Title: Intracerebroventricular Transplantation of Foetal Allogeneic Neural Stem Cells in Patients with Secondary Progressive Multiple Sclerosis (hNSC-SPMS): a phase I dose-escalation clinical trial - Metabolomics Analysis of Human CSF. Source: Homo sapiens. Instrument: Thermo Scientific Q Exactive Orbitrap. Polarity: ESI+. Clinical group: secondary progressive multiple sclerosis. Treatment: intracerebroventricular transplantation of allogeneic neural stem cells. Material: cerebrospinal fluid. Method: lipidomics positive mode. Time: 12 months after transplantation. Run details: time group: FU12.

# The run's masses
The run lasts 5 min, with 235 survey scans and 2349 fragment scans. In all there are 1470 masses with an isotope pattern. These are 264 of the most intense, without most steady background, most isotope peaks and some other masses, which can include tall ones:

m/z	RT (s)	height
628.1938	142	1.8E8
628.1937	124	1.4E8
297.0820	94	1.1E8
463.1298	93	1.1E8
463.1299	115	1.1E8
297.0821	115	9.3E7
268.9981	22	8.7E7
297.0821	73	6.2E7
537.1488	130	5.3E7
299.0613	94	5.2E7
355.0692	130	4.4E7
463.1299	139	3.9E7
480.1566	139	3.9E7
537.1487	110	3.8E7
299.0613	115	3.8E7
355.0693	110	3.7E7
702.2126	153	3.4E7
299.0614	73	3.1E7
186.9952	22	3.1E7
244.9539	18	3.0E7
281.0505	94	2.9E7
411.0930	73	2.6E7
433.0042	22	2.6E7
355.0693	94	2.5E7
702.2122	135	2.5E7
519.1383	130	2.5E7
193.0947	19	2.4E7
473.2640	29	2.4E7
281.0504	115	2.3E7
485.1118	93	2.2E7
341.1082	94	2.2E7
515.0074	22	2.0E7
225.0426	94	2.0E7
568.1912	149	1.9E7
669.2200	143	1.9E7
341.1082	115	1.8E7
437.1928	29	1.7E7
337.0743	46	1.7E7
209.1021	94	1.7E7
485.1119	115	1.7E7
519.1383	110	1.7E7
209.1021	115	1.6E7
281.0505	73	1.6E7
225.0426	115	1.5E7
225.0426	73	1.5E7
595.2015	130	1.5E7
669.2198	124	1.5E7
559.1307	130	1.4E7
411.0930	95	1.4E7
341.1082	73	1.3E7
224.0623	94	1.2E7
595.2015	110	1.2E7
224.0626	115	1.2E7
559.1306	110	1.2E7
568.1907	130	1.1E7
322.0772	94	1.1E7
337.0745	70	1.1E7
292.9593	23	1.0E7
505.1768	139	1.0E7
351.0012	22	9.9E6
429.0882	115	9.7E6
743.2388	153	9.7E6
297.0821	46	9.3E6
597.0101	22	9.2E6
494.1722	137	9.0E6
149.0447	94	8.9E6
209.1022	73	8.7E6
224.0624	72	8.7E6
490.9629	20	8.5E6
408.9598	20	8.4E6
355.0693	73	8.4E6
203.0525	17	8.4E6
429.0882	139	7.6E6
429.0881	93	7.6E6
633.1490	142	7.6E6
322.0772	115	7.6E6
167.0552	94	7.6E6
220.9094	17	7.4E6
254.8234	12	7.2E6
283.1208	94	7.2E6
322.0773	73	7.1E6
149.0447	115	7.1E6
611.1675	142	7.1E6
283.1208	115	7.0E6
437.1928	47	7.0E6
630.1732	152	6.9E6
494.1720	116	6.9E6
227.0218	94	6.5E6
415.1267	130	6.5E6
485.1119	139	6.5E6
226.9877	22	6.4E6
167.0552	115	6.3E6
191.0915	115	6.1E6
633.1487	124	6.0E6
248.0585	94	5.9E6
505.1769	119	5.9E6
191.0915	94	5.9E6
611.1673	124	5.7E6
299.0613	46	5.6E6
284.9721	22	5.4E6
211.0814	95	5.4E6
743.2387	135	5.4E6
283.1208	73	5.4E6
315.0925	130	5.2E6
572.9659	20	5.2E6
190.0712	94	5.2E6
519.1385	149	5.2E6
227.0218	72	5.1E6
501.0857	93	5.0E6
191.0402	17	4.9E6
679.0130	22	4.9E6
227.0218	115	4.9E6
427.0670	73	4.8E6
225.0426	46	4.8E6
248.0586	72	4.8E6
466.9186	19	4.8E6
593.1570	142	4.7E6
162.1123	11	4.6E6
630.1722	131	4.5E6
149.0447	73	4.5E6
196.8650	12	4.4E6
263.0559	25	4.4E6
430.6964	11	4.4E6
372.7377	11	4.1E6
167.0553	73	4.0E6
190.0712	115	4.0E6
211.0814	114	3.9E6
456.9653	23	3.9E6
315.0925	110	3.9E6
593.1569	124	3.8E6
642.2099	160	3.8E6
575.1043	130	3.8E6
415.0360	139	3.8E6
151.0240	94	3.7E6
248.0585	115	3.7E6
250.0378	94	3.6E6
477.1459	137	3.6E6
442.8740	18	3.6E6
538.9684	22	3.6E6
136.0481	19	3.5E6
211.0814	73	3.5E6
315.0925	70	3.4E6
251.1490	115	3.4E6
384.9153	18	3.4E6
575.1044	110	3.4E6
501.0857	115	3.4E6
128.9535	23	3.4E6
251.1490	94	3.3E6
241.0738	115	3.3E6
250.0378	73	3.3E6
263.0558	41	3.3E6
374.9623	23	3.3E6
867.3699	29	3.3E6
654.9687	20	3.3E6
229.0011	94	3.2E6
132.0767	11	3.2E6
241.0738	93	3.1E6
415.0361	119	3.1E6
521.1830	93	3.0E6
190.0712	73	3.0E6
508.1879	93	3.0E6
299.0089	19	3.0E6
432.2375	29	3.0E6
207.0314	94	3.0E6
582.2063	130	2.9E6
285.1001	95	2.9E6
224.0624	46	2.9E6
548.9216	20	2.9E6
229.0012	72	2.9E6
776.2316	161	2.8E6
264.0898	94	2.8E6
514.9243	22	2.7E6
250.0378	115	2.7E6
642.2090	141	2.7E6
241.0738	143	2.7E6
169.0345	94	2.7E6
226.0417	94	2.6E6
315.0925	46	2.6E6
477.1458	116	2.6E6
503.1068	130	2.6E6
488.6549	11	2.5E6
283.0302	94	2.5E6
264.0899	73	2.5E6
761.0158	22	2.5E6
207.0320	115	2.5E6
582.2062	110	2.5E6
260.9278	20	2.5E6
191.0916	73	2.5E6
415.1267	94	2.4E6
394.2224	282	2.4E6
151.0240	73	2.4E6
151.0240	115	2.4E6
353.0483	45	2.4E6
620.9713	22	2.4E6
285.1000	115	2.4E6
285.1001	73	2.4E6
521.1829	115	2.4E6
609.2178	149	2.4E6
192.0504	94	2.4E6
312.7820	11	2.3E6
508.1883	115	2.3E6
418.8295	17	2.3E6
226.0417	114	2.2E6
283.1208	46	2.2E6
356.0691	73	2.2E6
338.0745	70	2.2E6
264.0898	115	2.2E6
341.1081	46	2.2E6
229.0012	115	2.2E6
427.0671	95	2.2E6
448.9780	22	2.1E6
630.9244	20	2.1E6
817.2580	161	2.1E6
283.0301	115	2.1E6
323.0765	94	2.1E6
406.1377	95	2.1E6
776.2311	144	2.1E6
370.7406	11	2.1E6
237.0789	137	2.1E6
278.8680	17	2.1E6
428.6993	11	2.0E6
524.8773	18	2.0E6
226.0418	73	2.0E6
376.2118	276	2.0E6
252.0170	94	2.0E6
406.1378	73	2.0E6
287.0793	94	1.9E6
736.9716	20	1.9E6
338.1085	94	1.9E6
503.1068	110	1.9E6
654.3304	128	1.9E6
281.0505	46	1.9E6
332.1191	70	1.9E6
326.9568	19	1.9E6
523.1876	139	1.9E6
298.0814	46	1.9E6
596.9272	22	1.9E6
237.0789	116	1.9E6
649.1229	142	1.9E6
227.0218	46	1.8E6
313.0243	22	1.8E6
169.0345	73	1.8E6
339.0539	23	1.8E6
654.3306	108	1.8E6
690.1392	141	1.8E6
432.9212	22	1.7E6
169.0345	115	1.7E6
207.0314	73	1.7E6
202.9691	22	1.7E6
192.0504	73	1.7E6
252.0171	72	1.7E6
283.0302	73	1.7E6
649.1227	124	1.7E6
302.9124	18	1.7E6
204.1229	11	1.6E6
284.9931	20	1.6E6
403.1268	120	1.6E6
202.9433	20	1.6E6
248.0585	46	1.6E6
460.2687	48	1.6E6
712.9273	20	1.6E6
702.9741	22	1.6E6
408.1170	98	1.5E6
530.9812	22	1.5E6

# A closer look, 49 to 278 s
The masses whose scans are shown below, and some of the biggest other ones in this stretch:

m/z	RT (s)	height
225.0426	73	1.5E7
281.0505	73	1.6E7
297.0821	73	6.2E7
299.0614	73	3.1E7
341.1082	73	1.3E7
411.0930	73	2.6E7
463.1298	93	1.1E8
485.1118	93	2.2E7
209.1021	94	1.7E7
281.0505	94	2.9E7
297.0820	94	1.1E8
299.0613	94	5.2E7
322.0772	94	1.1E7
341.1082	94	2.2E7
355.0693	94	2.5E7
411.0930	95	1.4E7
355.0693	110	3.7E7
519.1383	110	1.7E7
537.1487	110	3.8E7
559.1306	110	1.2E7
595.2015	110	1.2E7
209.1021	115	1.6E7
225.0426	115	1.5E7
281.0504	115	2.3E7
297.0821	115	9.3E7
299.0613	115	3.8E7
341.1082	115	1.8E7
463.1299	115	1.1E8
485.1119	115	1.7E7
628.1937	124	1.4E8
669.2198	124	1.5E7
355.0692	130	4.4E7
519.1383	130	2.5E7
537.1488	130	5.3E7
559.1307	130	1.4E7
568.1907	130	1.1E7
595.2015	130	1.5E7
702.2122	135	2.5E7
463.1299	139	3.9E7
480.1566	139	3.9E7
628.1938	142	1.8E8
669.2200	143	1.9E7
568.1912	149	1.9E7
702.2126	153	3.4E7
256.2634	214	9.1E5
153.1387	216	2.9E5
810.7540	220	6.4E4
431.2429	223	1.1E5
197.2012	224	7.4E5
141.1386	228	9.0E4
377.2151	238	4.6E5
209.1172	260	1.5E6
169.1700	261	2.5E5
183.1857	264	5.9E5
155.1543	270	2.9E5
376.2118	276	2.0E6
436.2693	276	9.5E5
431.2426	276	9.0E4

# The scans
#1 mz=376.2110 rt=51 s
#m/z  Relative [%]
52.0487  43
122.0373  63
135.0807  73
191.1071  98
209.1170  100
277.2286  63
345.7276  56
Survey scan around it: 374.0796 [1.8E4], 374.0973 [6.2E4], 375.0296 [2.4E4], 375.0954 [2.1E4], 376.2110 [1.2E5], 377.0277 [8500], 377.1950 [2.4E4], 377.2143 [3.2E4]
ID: [M+NH4]+ of C21H26O5, probably Bisphenol A (2,3-dihydroxypropyl) glycidyl ether, CC(C)(c1ccc(OCC(O)CO)cc1)c1ccc(OCC2CO2)cc1.
Annotated peaks: 209.1170: C12H17O3+ (*C(C)(C)c1ccc(OCC(O)CO)cc1); 191.1071: C12H15O2+ (*C(C)(C)c1ccc(OCC2CO2)cc1); 135.0807: C9H11O+; 122.0373: C7H6O2+•
Structure candidates for C21H26O5 [M+NH4]+, most likely first: Bisphenol A (2,3-dihydroxypropyl) glycidyl ether, CC(C)(c1ccc(OCC(O)CO)cc1)c1ccc(OCC2CO2)cc1 76%; COC(O)COc1ccc(C(C)(C)c2ccc(OCC3CO3)cc2)cc1 5%; other 19%

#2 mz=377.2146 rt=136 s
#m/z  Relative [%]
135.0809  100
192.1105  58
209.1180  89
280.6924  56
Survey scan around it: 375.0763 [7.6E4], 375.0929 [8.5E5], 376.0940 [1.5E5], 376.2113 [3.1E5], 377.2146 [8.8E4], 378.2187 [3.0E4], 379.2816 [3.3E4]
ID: Tentatively Bisphenol A (2,3-dihydroxypropyl) glycidyl ether, CC(C)(c1ccc(OCC(O)CO)cc1)c1ccc(OCC2CO2)cc1 (C21H26O5, [M+NH4]+). Class: Benzene and substituted derivatives. The selected precursor is its M+1 isotope peak.

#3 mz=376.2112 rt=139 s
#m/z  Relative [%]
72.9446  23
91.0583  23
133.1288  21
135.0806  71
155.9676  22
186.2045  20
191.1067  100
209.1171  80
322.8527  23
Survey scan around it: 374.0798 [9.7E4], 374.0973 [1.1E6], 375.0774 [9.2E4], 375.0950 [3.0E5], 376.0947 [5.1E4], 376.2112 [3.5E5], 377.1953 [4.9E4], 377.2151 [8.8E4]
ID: [M+NH4]+ of C21H26O5, probably Bisphenol A (2,3-dihydroxypropyl) glycidyl ether, CC(C)(c1ccc(OCC(O)CO)cc1)c1ccc(OCC2CO2)cc1. A better scan would help confirm this.
Annotated peaks: 209.1171: C12H17O3+ (*C(C)(C)c1ccc(OCC(O)CO)cc1); 191.1067: C12H15O2+ (*C(C)(C)c1ccc(OCC2CO2)cc1); 135.0806: C9H11O+
Structure candidates for C21H26O5 [M+NH4]+, most likely first: Bisphenol A (2,3-dihydroxypropyl) glycidyl ether, CC(C)(c1ccc(OCC(O)CO)cc1)c1ccc(OCC2CO2)cc1 76%; COC(O)COc1ccc(C(C)(C)c2ccc(OCC3CO3)cc2)cc1 10%; other 14%

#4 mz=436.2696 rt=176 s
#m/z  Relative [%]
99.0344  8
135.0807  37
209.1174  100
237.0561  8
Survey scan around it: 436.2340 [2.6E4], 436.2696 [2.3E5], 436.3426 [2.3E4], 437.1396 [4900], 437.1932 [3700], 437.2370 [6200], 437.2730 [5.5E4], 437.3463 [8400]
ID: Ion formula probably C24H38NO6+.
Annotated peaks: 237.0561: C15H9O3+; 209.1174: C12H17O3+; 135.0807: C9H11O+

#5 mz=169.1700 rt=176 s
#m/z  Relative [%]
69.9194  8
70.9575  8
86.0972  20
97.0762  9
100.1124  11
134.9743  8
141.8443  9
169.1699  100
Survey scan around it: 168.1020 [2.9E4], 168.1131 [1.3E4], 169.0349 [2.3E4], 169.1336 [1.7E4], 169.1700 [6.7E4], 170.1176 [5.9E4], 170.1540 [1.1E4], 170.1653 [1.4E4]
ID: Likely formula C10H20N2 ([M+H]+, ion C10H21N2+). The spectrum may be mixed.
Annotated peaks: 169.1699: precursor; 100.1124: C6H14N+ (C4H7N lost); 97.0762: C5H9N2+ (C5H12 lost); 86.0972: C5H12N+ (C5H9N lost)
Structure candidates, most likely first: 4-Piperidinopiperidine, C1CCN(C2CCNCC2)CC1 as [M+H]+ 35%; 1-cyanopropan-2-yl(triethyl)azanium, CC[N+](CC)(CC)C(C)CC#N as [M]+ 3%; other 62%

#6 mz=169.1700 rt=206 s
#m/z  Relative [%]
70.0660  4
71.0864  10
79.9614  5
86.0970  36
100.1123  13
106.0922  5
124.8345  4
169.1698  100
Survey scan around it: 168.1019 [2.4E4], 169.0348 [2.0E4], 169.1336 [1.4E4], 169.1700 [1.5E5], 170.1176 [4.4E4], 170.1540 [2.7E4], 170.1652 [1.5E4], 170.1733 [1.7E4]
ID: Likely formula C10H20N2 ([M+H]+, ion C10H21N2+).
Annotated peaks: 169.1698: precursor; 100.1123: C6H14N+ (C4H7N lost); 86.0970: C5H12N+ (C5H9N lost); 71.0864: C5H11+ (C5H10N2 lost); 70.0660: C4H8N+ (C6H13N lost)

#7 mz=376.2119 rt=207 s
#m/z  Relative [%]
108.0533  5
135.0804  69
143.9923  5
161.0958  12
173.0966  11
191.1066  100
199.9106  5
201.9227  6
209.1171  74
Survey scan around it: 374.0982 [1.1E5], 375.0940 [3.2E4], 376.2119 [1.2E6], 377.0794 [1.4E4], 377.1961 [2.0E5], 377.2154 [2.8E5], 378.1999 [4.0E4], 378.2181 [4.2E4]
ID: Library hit: Bisphenol A (2,3-dihydroxypropyl) glycidyl ether; C21H26O5; [M+NH4]+; CC(C)(c1ccc(OCC(O)CO)cc1)c1ccc(OCC2CO2)cc1.
Annotated peaks: 209.1171: C12H17O3+ (*C(C)(C)c1ccc(OCC(O)CO)cc1); 191.1066: C12H15O2+ (*C(C)(C)c1ccc(OCC2CO2)cc1); 173.0966: C12H13O+; 161.0958: C11H13O+; 135.0804: C9H11O+

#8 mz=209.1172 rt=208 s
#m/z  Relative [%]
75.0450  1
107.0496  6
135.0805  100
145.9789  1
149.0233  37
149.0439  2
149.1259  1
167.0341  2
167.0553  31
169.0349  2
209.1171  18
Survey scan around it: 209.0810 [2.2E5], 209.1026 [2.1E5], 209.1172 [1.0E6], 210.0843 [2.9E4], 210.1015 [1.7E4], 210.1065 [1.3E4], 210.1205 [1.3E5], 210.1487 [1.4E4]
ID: The ion is C12H17O3+. Possibly formed in the source.
Annotated peaks: 209.1171: precursor; 135.0805: C9H11O+ (C3H6O2 lost); 107.0496: C7H7O+ (C5H10O2 lost)

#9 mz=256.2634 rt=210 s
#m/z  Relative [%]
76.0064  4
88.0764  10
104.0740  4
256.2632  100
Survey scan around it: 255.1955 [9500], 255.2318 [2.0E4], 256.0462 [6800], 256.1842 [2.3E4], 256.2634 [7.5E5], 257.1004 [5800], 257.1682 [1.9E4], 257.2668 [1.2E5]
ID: The ion is C16H34NO+.
Annotated peaks: 256.2632: precursor; 88.0764: C4H10NO+ (C12H24 lost)
Structure candidates for C16H33NO [M+H]+, most likely first: Palmitamide, CCCCCCCCCCCCCCCC(N)=O 14%; other 86%

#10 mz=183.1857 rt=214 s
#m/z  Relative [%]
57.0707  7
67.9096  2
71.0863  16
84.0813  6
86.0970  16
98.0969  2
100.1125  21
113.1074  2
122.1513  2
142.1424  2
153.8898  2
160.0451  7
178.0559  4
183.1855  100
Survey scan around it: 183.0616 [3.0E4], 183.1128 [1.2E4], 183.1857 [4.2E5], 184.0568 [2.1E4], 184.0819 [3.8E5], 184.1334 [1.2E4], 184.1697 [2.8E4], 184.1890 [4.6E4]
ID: The ion is C11H23N2+.
Annotated peaks: 183.1855: precursor; 113.1074: C6H13N2+ (C5H10 lost); 100.1125: C6H14N+ (C5H9N lost); 98.0969: C6H12N+ (C5H11N lost); 86.0970: C5H12N+ (C6H11N lost); 84.0813: C5H10N+ (C6H13N lost); 71.0863: C5H11+ (C6H12N2 lost); 57.0707: C4H9+ (C7H14N2 lost)

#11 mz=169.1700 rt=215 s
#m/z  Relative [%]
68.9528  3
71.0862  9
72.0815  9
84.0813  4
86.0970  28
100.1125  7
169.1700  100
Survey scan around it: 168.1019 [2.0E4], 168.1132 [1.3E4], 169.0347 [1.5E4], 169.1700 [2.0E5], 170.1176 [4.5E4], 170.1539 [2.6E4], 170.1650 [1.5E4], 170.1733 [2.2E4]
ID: The ion is C10H21N2+.
Annotated peaks: 169.1700: precursor; 100.1125: C6H14N+ (C4H7N lost); 86.0970: C5H12N+ (C5H9N lost); 84.0813: C5H10N+ (C5H11N lost); 72.0815: C4H10N+ (C6H11N lost); 71.0862: C5H11+ (C5H10N2 lost)

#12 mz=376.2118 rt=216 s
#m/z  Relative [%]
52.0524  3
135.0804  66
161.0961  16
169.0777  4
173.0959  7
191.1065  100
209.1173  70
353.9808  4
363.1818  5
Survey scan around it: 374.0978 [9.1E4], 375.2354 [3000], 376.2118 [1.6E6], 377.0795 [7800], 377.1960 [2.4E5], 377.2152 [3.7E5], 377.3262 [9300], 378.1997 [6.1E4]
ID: Bisphenol A (2,3-dihydroxypropyl) glycidyl ether, C21H26O5, [M+NH4]+, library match (level 2). SMILES CC(C)(c1ccc(OCC(O)CO)cc1)c1ccc(OCC2CO2)cc1.
Annotated peaks: 209.1173: C12H17O3+ (*C(C)(C)c1ccc(OCC(O)CO)cc1); 191.1065: C12H15O2+ (*C(C)(C)c1ccc(OCC2CO2)cc1); 173.0959: C12H13O+; 161.0961: C11H13O+; 135.0804: C9H11O+

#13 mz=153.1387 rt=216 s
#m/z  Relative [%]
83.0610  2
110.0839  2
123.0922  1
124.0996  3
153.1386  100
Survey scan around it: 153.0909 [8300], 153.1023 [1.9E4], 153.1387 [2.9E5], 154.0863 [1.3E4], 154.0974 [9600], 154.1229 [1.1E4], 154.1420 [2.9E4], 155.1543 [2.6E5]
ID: The ion is C9H17N2+.
Annotated peaks: 153.1386: precursor; 123.0922: C7H11N2+ (C2H6 lost); 83.0610: C4H7N2+ (C5H10 lost)

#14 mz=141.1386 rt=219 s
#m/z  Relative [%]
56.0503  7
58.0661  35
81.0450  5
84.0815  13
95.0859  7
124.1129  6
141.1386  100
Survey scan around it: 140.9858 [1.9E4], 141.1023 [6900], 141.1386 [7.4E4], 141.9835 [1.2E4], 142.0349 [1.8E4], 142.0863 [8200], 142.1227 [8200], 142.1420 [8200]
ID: The ion is C8H17N2+.
Annotated peaks: 141.1386: precursor; 124.1129: C8H14N+ (NH3 lost); 95.0859: C7H11+ (CH6N2 lost); 84.0815: C5H10N+ (C3H7N lost); 58.0661: C3H8N+ (C5H9N lost); 56.0503: C3H6N+ (C5H11N lost)

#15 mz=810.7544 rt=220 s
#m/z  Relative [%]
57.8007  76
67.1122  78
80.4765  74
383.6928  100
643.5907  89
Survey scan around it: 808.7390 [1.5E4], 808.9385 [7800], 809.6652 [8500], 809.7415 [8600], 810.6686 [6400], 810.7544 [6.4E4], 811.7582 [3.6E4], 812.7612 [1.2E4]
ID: Ion formula probably C50H100NO6+. A better scan would help confirm this. Much of the strong signal is not assigned to this ion.

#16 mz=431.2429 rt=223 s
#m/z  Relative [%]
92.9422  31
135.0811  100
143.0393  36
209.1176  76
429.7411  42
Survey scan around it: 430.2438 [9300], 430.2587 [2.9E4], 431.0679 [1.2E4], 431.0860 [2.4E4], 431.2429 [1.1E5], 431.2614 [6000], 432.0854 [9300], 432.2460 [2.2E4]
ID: Ion formula probably C25H35O6+.
Annotated peaks: 209.1176: C12H17O3+; 135.0811: C9H11O+

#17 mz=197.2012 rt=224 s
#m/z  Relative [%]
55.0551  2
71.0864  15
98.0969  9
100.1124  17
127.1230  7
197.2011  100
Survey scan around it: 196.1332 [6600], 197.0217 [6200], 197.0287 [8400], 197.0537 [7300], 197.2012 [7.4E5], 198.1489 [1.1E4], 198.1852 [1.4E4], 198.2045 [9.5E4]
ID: The ion is C12H25N2+.
Annotated peaks: 197.2011: precursor; 127.1230: C7H15N2+ (C5H10 lost); 100.1124: C6H14N+ (C6H11N lost); 98.0969: C6H12N+ (C6H13N lost); 71.0864: C5H11+ (C7H14N2 lost); 55.0551: C4H7+ (C8H18N2 lost)

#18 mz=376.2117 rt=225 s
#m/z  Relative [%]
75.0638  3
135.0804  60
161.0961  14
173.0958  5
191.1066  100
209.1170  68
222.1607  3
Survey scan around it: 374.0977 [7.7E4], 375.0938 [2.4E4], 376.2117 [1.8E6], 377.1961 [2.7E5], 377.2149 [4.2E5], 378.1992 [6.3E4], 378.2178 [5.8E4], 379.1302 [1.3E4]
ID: Bisphenol A (2,3-dihydroxypropyl) glycidyl ether, C21H26O5, [M+NH4]+, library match (level 2). SMILES CC(C)(c1ccc(OCC(O)CO)cc1)c1ccc(OCC2CO2)cc1.
Annotated peaks: 209.1170: C12H17O3+ (*C(C)(C)c1ccc(OCC(O)CO)cc1); 191.1066: C12H15O2+ (*C(C)(C)c1ccc(OCC2CO2)cc1); 173.0958: C12H13O+; 161.0961: C11H13O+; 135.0804: C9H11O+

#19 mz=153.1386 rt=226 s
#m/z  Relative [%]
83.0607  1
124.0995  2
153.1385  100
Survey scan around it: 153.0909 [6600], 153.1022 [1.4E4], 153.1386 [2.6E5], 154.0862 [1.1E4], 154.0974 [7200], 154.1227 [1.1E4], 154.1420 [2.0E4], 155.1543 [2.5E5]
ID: The ion is C9H17N2+.
Annotated peaks: 153.1385: precursor; 83.0607: C4H7N2+ (C5H10 lost)

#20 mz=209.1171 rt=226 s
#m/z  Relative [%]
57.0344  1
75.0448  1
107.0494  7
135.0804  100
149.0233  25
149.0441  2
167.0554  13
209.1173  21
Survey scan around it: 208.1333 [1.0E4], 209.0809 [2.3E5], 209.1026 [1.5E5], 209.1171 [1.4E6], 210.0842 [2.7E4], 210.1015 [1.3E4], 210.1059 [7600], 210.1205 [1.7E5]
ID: The ion is C12H17O3+. Possibly formed in the source.
Annotated peaks: 209.1173: precursor; 135.0804: C9H11O+ (C3H6O2 lost); 107.0494: C7H7O+ (C5H10O2 lost)

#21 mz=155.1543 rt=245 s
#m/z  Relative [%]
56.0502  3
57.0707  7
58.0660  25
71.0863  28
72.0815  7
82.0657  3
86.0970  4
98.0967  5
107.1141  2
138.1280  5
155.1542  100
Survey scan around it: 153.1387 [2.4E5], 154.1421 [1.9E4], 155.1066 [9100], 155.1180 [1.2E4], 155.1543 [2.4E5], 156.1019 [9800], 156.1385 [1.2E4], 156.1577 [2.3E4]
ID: Likely formula C9H18N2 ([M+H]+, ion C9H19N2+).
Annotated peaks: 155.1542: precursor; 138.1280: C9H16N+ (NH3 lost); 98.0967: C6H12N+ (C3H7N lost); 86.0970: C5H12N+ (C4H7N lost); 82.0657: C5H8N+ (C4H11N lost); 72.0815: C4H10N+ (C5H9N lost); 71.0863: C5H11+ (C4H8N2 lost); 58.0660: C3H8N+ (C6H11N lost); 57.0707: C4H9+ (C5H10N2 lost); 56.0502: C3H6N+ (C6H13N lost)

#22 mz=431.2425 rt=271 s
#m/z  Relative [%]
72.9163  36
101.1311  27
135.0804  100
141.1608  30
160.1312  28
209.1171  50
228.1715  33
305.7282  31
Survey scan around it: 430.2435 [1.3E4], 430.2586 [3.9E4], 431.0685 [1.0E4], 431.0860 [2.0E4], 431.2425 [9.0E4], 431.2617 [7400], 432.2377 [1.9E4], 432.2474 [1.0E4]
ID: The ion is C25H35O6+. A better scan would help confirm this.
Annotated peaks: 209.1171: C12H17O3+; 135.0804: C9H11O+

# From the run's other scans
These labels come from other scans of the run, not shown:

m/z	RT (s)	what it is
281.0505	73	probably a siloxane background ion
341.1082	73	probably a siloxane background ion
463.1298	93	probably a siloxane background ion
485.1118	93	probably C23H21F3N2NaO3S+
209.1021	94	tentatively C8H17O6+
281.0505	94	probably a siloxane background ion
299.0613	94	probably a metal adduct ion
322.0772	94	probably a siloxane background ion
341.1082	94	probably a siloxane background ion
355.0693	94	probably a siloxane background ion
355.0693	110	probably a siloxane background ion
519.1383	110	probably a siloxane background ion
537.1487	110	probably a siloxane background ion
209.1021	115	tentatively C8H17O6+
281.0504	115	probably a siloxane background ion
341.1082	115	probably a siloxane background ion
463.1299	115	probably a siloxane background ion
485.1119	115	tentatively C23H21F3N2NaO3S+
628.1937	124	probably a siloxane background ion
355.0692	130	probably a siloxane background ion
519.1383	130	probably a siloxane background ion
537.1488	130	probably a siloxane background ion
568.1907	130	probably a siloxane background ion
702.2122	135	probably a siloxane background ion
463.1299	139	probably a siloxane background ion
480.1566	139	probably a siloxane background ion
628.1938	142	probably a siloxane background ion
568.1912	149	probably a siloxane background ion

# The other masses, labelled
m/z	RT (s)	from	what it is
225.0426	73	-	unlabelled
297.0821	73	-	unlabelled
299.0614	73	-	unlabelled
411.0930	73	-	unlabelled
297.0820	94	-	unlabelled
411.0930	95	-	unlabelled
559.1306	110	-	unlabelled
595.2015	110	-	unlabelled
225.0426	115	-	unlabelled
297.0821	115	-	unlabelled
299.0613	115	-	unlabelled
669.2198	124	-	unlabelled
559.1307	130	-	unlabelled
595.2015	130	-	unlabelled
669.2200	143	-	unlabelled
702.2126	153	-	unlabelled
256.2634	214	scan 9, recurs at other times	C16H34NO+ (perhaps background, or a peak's tail)
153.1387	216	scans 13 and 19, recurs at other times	C9H17N2+ (perhaps background, or a peak's tail)
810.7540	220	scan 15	tentatively C50H100NO6+ (the spectrum may be mixed)
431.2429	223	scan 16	tentatively C25H35O6+
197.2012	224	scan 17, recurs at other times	C12H25N2+ (perhaps background, or a peak's tail)
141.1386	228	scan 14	C8H17N2+
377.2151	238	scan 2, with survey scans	probably an isotope peak of 376.2118
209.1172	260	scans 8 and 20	C12H17O3+
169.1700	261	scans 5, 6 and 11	probably C10H20N2 [M+H]+ (the spectrum may be mixed)
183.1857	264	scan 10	C11H23N2+
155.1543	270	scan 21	probably C9H18N2 [M+H]+
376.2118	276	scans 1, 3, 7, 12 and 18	likely Bisphenol A (2,3-dihydroxypropyl) glycidyl ether, C21H26O5 [M+NH4]+, usually a lab contaminant
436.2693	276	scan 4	tentatively C24H38NO6+
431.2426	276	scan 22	probably C25H35O6+